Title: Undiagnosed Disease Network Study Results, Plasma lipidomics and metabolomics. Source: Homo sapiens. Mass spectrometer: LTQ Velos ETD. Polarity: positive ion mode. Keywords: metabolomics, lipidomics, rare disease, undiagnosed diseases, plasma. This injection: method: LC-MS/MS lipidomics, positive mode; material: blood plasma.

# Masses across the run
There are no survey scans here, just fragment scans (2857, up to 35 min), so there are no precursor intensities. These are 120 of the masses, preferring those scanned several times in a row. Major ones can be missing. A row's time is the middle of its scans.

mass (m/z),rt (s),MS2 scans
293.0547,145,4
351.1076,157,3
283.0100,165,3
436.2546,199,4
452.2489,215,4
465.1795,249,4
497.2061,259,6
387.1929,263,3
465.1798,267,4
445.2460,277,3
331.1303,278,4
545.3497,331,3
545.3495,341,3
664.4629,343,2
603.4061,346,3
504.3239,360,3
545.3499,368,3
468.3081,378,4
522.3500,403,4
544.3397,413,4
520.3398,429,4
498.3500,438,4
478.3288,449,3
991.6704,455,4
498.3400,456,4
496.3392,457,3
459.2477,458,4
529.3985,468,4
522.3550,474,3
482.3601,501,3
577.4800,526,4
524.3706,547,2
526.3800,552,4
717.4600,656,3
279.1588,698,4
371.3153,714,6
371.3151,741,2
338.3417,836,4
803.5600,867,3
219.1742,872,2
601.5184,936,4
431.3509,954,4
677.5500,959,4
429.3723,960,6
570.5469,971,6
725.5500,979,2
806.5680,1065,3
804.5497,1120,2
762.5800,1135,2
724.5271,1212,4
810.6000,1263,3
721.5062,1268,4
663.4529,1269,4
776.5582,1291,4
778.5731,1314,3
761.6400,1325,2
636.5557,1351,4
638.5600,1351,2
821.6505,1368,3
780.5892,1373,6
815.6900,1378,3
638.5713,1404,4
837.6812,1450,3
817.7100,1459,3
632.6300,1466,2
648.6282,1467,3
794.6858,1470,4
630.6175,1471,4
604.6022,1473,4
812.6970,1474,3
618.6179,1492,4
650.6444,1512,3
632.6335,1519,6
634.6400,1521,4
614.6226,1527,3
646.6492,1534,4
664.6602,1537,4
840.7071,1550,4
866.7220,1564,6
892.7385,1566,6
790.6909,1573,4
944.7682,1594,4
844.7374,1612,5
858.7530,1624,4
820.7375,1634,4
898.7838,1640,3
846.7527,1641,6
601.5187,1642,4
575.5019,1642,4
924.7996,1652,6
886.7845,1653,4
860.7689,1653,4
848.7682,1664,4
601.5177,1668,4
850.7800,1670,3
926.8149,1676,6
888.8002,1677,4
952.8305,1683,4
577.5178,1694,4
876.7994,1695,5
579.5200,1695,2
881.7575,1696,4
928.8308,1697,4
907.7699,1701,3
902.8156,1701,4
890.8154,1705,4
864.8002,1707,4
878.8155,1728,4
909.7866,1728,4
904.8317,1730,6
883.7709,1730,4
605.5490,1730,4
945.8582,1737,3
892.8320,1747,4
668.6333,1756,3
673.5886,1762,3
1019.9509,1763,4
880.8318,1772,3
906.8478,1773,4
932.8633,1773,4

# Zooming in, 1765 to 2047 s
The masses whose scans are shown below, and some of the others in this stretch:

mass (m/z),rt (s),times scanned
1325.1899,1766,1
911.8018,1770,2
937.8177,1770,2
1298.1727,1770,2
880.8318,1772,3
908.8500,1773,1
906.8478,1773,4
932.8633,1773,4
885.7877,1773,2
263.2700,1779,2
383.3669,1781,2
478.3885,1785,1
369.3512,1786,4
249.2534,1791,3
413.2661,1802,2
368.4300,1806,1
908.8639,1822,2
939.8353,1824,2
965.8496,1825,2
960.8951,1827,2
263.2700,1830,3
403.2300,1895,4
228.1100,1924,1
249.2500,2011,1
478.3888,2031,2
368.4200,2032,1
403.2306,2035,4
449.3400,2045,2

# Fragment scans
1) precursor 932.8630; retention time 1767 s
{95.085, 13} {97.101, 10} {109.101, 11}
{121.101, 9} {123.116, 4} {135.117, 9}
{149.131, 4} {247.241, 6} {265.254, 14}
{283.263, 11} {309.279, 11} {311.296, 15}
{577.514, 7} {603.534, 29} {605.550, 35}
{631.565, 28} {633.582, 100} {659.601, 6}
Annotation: triacylglycerol; TG 56:2; C59H110O6; [M+NH4]+.
Fragment ions:
m/z 95.085 C7H11+
m/z 97.101 C7H13+
m/z 109.101 C8H13+
m/z 121.101 C9H13+
m/z 135.117 C10H15+
m/z 247.241 C18H31+
m/z 265.254 C18H33O+
m/z 283.263 C18H35O2+
m/z 309.279 C20H37O2+
m/z 311.296 C20H39O2+
m/z 603.534 C39H71O4+
m/z 605.550 C39H73O4+
m/z 631.565 C41H75O4+
m/z 633.582 C41H77O4+

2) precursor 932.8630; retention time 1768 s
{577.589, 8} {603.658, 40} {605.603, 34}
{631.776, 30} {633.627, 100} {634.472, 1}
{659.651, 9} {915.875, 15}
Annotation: Best ion formula, uncertain: C59H114NO6+. A better scan would help confirm this.

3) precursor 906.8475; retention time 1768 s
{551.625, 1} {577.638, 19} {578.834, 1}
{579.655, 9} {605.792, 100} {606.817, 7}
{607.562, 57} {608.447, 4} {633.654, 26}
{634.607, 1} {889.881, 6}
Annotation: Best ion formula, uncertain: C57H112NO6+. A better scan would help confirm this.

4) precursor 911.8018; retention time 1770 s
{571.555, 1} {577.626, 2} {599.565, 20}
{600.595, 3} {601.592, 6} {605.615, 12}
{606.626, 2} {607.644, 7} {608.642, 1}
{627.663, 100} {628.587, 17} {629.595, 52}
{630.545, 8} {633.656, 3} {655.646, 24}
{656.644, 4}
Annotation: Composition C57H108NaO6+; not identified further. A better scan would help confirm this.

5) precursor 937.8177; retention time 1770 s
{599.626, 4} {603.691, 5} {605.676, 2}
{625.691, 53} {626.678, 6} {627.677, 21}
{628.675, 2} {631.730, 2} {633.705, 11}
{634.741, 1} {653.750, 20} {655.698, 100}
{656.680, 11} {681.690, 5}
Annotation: Comes out with scan 1, and the two masses fit one molecule, C59H110O6, as [M+NH4]+ there and [M+Na]+ here. So this ion is probably C59H110NaO6+.

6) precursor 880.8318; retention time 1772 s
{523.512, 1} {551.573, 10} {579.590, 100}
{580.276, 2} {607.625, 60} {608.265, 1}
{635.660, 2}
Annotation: Composition C55H110NO6+; not identified further. A better scan would help confirm this.

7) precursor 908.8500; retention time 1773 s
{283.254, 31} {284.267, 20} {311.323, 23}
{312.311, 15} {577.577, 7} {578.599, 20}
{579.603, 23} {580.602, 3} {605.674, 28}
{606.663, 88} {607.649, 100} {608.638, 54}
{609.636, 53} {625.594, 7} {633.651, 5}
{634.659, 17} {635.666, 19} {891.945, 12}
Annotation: Best ion formula, uncertain: C57H112NO6+. The selected precursor is its M+2 isotope peak.

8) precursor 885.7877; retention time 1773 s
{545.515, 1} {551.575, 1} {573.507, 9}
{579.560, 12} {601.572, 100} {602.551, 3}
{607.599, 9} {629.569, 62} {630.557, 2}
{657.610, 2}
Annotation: Composition C55H106NaO6+; not identified further. A better scan would help confirm this.

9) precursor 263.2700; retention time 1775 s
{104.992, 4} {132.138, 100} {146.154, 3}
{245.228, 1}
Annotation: Best ion formula, uncertain: C14H35N2O2+. Estimated probability 0.74.
Fragment ions:
m/z 132.138 C7H18NO+ (loss of C7H17NO)

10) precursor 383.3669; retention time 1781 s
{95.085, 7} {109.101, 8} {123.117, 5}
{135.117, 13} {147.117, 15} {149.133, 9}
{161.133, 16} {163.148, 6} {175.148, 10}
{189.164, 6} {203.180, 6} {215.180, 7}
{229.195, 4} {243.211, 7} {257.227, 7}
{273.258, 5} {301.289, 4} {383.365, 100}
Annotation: Formula candidates: C28H47+, score 0.88. If C28H47+: peaks explained: 301.289 C22H37+, 273.258 C20H33+, 257.227 C19H29+, 243.211 C18H27+, 229.195 C17H25+, 215.180 C16H23+, 203.180 C15H23+, 189.164 C14H21+, 175.148 C13H19+, 163.148 C12H19+, 161.133 C12H17+, 149.133 C11H17+, 147.117 C11H15+, 135.117 C10H15+, 123.117 C9H15+, 109.101 C8H13+, 95.085 C7H11+.

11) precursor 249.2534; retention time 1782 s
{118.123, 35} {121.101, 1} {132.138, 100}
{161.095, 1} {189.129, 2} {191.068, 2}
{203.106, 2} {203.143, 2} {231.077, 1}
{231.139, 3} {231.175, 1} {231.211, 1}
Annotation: Small ions: 132.138 C7H18NO+, 118.123 C6H16NO+.

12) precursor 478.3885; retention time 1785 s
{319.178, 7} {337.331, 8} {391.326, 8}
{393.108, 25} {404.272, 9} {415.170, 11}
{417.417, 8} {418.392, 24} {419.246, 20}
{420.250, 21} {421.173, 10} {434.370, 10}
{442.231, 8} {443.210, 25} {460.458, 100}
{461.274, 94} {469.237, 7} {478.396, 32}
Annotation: Best ion formula, uncertain: C29H52NO4+. A better scan would help confirm this. Much of the strong signal is not assigned to this ion.

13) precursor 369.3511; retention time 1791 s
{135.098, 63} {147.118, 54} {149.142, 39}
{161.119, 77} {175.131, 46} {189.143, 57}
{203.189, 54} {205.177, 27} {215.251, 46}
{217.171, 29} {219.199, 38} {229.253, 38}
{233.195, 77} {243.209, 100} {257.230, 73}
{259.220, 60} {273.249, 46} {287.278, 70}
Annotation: Best ion formula, uncertain: C27H45+. Much of the strong signal is not assigned to this ion.

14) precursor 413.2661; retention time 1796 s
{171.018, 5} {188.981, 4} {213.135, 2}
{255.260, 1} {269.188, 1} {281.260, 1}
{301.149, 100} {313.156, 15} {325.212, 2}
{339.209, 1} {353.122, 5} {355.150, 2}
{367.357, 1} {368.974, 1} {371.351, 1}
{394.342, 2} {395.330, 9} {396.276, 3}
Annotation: Best ion formula, uncertain: C24H38NaO4+. A better scan would help confirm this. Much of the strong signal is not assigned to this ion.

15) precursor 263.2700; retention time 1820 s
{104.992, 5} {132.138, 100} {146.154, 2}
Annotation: Best ion formula, uncertain: C14H35N2O2+. Estimated probability 0.74.
Fragment ions:
m/z 132.138 C7H18NO+ (loss of C7H17NO)

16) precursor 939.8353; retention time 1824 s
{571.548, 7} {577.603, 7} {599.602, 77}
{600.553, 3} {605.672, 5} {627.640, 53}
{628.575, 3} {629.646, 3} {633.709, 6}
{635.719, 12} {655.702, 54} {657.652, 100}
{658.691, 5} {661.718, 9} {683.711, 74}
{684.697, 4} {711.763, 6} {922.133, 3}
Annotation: Composition C59H112NaO6+; not identified further. A better scan would help confirm this.

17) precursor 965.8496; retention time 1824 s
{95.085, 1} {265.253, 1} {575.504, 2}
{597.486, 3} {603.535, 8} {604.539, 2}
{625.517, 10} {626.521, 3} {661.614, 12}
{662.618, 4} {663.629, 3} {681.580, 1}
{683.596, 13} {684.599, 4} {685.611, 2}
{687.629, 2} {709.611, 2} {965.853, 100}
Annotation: Best ion formula, uncertain: C61H114NaO6+.
Fragment ions:
m/z 95.085 C7H11+
m/z 265.253 C18H33O+
m/z 575.504 C37H67O4+
m/z 597.486 C37H66NaO4+
m/z 603.535 C39H71O4+
m/z 625.517 C39H70NaO4+
m/z 661.614 C43H81O4+
m/z 663.629 C43H83O4+
m/z 681.580 C43H78NaO4+
m/z 687.629 C45H83O4+
m/z 709.611 C45H82NaO4+
m/z 965.853 precursor

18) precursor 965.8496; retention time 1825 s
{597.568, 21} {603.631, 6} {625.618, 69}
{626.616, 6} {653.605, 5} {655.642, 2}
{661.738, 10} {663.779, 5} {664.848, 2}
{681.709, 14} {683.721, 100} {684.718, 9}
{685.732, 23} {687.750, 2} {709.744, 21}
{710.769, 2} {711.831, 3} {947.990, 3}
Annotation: Composition C61H114NaO6+; not identified further. A better scan would help confirm this.

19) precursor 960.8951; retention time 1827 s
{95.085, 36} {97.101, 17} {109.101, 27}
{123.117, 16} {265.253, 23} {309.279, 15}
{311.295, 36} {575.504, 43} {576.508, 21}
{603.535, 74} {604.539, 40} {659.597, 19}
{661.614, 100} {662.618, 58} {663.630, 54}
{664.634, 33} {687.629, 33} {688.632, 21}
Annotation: Level 3: TG 58:2 | C61H114O6 | [M+NH4]+.
Fragment ions:
m/z 95.085 C7H11+
m/z 97.101 C7H13+
m/z 109.101 C8H13+
m/z 123.117 C9H15+
m/z 265.253 C18H33O+
m/z 309.279 C20H37O2+
m/z 311.295 C20H39O2+
m/z 575.504 C37H67O4+
m/z 603.535 C39H71O4+
m/z 659.597 C43H79O4+
m/z 661.614 C43H81O4+
m/z 663.630 C43H83O4+
m/z 687.629 C45H83O4+

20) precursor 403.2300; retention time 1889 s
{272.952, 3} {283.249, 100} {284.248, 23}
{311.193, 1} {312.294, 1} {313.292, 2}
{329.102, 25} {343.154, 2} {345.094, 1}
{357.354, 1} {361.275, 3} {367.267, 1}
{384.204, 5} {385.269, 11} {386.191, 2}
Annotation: Best ion formula, uncertain: C20H35O8+. A better scan would help confirm this.

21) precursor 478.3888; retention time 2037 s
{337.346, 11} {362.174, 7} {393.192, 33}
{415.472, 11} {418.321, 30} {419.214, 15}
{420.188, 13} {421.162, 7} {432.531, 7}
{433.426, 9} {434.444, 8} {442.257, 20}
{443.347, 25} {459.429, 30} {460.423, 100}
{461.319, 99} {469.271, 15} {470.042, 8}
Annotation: Best ion formula, uncertain: C29H52NO4+. Much of the strong signal is not assigned to this ion.

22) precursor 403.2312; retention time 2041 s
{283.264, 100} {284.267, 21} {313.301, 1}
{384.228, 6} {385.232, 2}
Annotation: Best ion formula, uncertain: C20H35O8+. A better scan would help confirm this. Estimated probability 0.65.

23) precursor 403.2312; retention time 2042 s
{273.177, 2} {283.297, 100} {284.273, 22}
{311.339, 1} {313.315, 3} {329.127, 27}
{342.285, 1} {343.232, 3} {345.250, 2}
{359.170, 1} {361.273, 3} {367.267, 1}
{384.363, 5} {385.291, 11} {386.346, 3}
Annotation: Best ion formula, uncertain: C20H35O8+. A better scan would help confirm this. Much of the strong signal is not assigned to this ion.

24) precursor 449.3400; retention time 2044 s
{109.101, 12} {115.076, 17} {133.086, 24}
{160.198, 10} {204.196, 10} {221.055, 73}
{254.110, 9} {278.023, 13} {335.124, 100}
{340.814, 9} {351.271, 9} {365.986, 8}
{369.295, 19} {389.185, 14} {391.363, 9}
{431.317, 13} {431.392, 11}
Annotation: Small ions: 133.086 C6H13O3+, 115.076 C6H11O2+, 109.101 C8H13+.

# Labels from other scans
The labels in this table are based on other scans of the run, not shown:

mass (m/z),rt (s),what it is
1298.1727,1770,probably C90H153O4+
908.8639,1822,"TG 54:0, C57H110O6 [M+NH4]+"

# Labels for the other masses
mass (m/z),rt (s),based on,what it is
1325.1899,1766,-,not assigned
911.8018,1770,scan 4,probably C57H108NaO6+
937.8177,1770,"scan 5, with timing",probably [M+Na]+ of the molecule that gives 932.8633 (TG 56:2)
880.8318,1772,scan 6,probably C55H110NO6+
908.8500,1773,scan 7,perhaps an isotope peak of C57H112NO6+
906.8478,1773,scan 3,tentatively C57H112NO6+
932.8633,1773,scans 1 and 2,"TG 56:2, C59H110O6 [M+NH4]+"
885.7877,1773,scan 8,probably C55H106NaO6+
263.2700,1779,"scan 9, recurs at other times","tentatively C14H35N2O2+ (perhaps background, or a peak's tail)"
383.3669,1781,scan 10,not assigned
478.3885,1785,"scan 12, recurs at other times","tentatively C29H52NO4+ (the spectrum may be mixed) (perhaps background, or a peak's tail)"
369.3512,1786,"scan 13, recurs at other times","tentatively C27H45+ (the spectrum may be mixed) (perhaps background, or a peak's tail)"
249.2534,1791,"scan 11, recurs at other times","not assigned (perhaps background, or a peak's tail)"
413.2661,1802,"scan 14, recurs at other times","tentatively C24H38NaO4+ (the spectrum may be mixed) (perhaps background, or a peak's tail)"
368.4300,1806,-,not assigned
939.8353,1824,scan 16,probably C59H112NaO6+
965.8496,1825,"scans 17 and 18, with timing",probably [M+Na]+ of the molecule that gives 960.8951 (TG 58:2)
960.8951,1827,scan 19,"TG 58:2, C61H114O6 [M+NH4]+"
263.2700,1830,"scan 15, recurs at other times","tentatively C14H35N2O2+ (perhaps background, or a peak's tail)"
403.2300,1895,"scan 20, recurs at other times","tentatively C20H35O8+ (perhaps background, or a peak's tail)"
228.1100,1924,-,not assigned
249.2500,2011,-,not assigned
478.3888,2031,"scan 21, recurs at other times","tentatively C29H52NO4+ (the spectrum may be mixed) (perhaps background, or a peak's tail)"
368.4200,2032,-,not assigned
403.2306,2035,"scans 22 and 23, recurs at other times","tentatively C20H35O8+ (perhaps background, or a peak's tail)"
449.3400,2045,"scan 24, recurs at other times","not assigned (perhaps background, or a peak's tail)"

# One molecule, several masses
- At 1773 s, 2 masses probably come from one molecule, TG 56:2 (C59H110O6): 932.8633 [M+NH4]+ and 937.8177 [M+Na]+.
- At 1827 s, 2 masses probably come from one molecule, TG 58:2 (C61H114O6): 960.8951 [M+NH4]+ and 965.8496 [M+Na]+.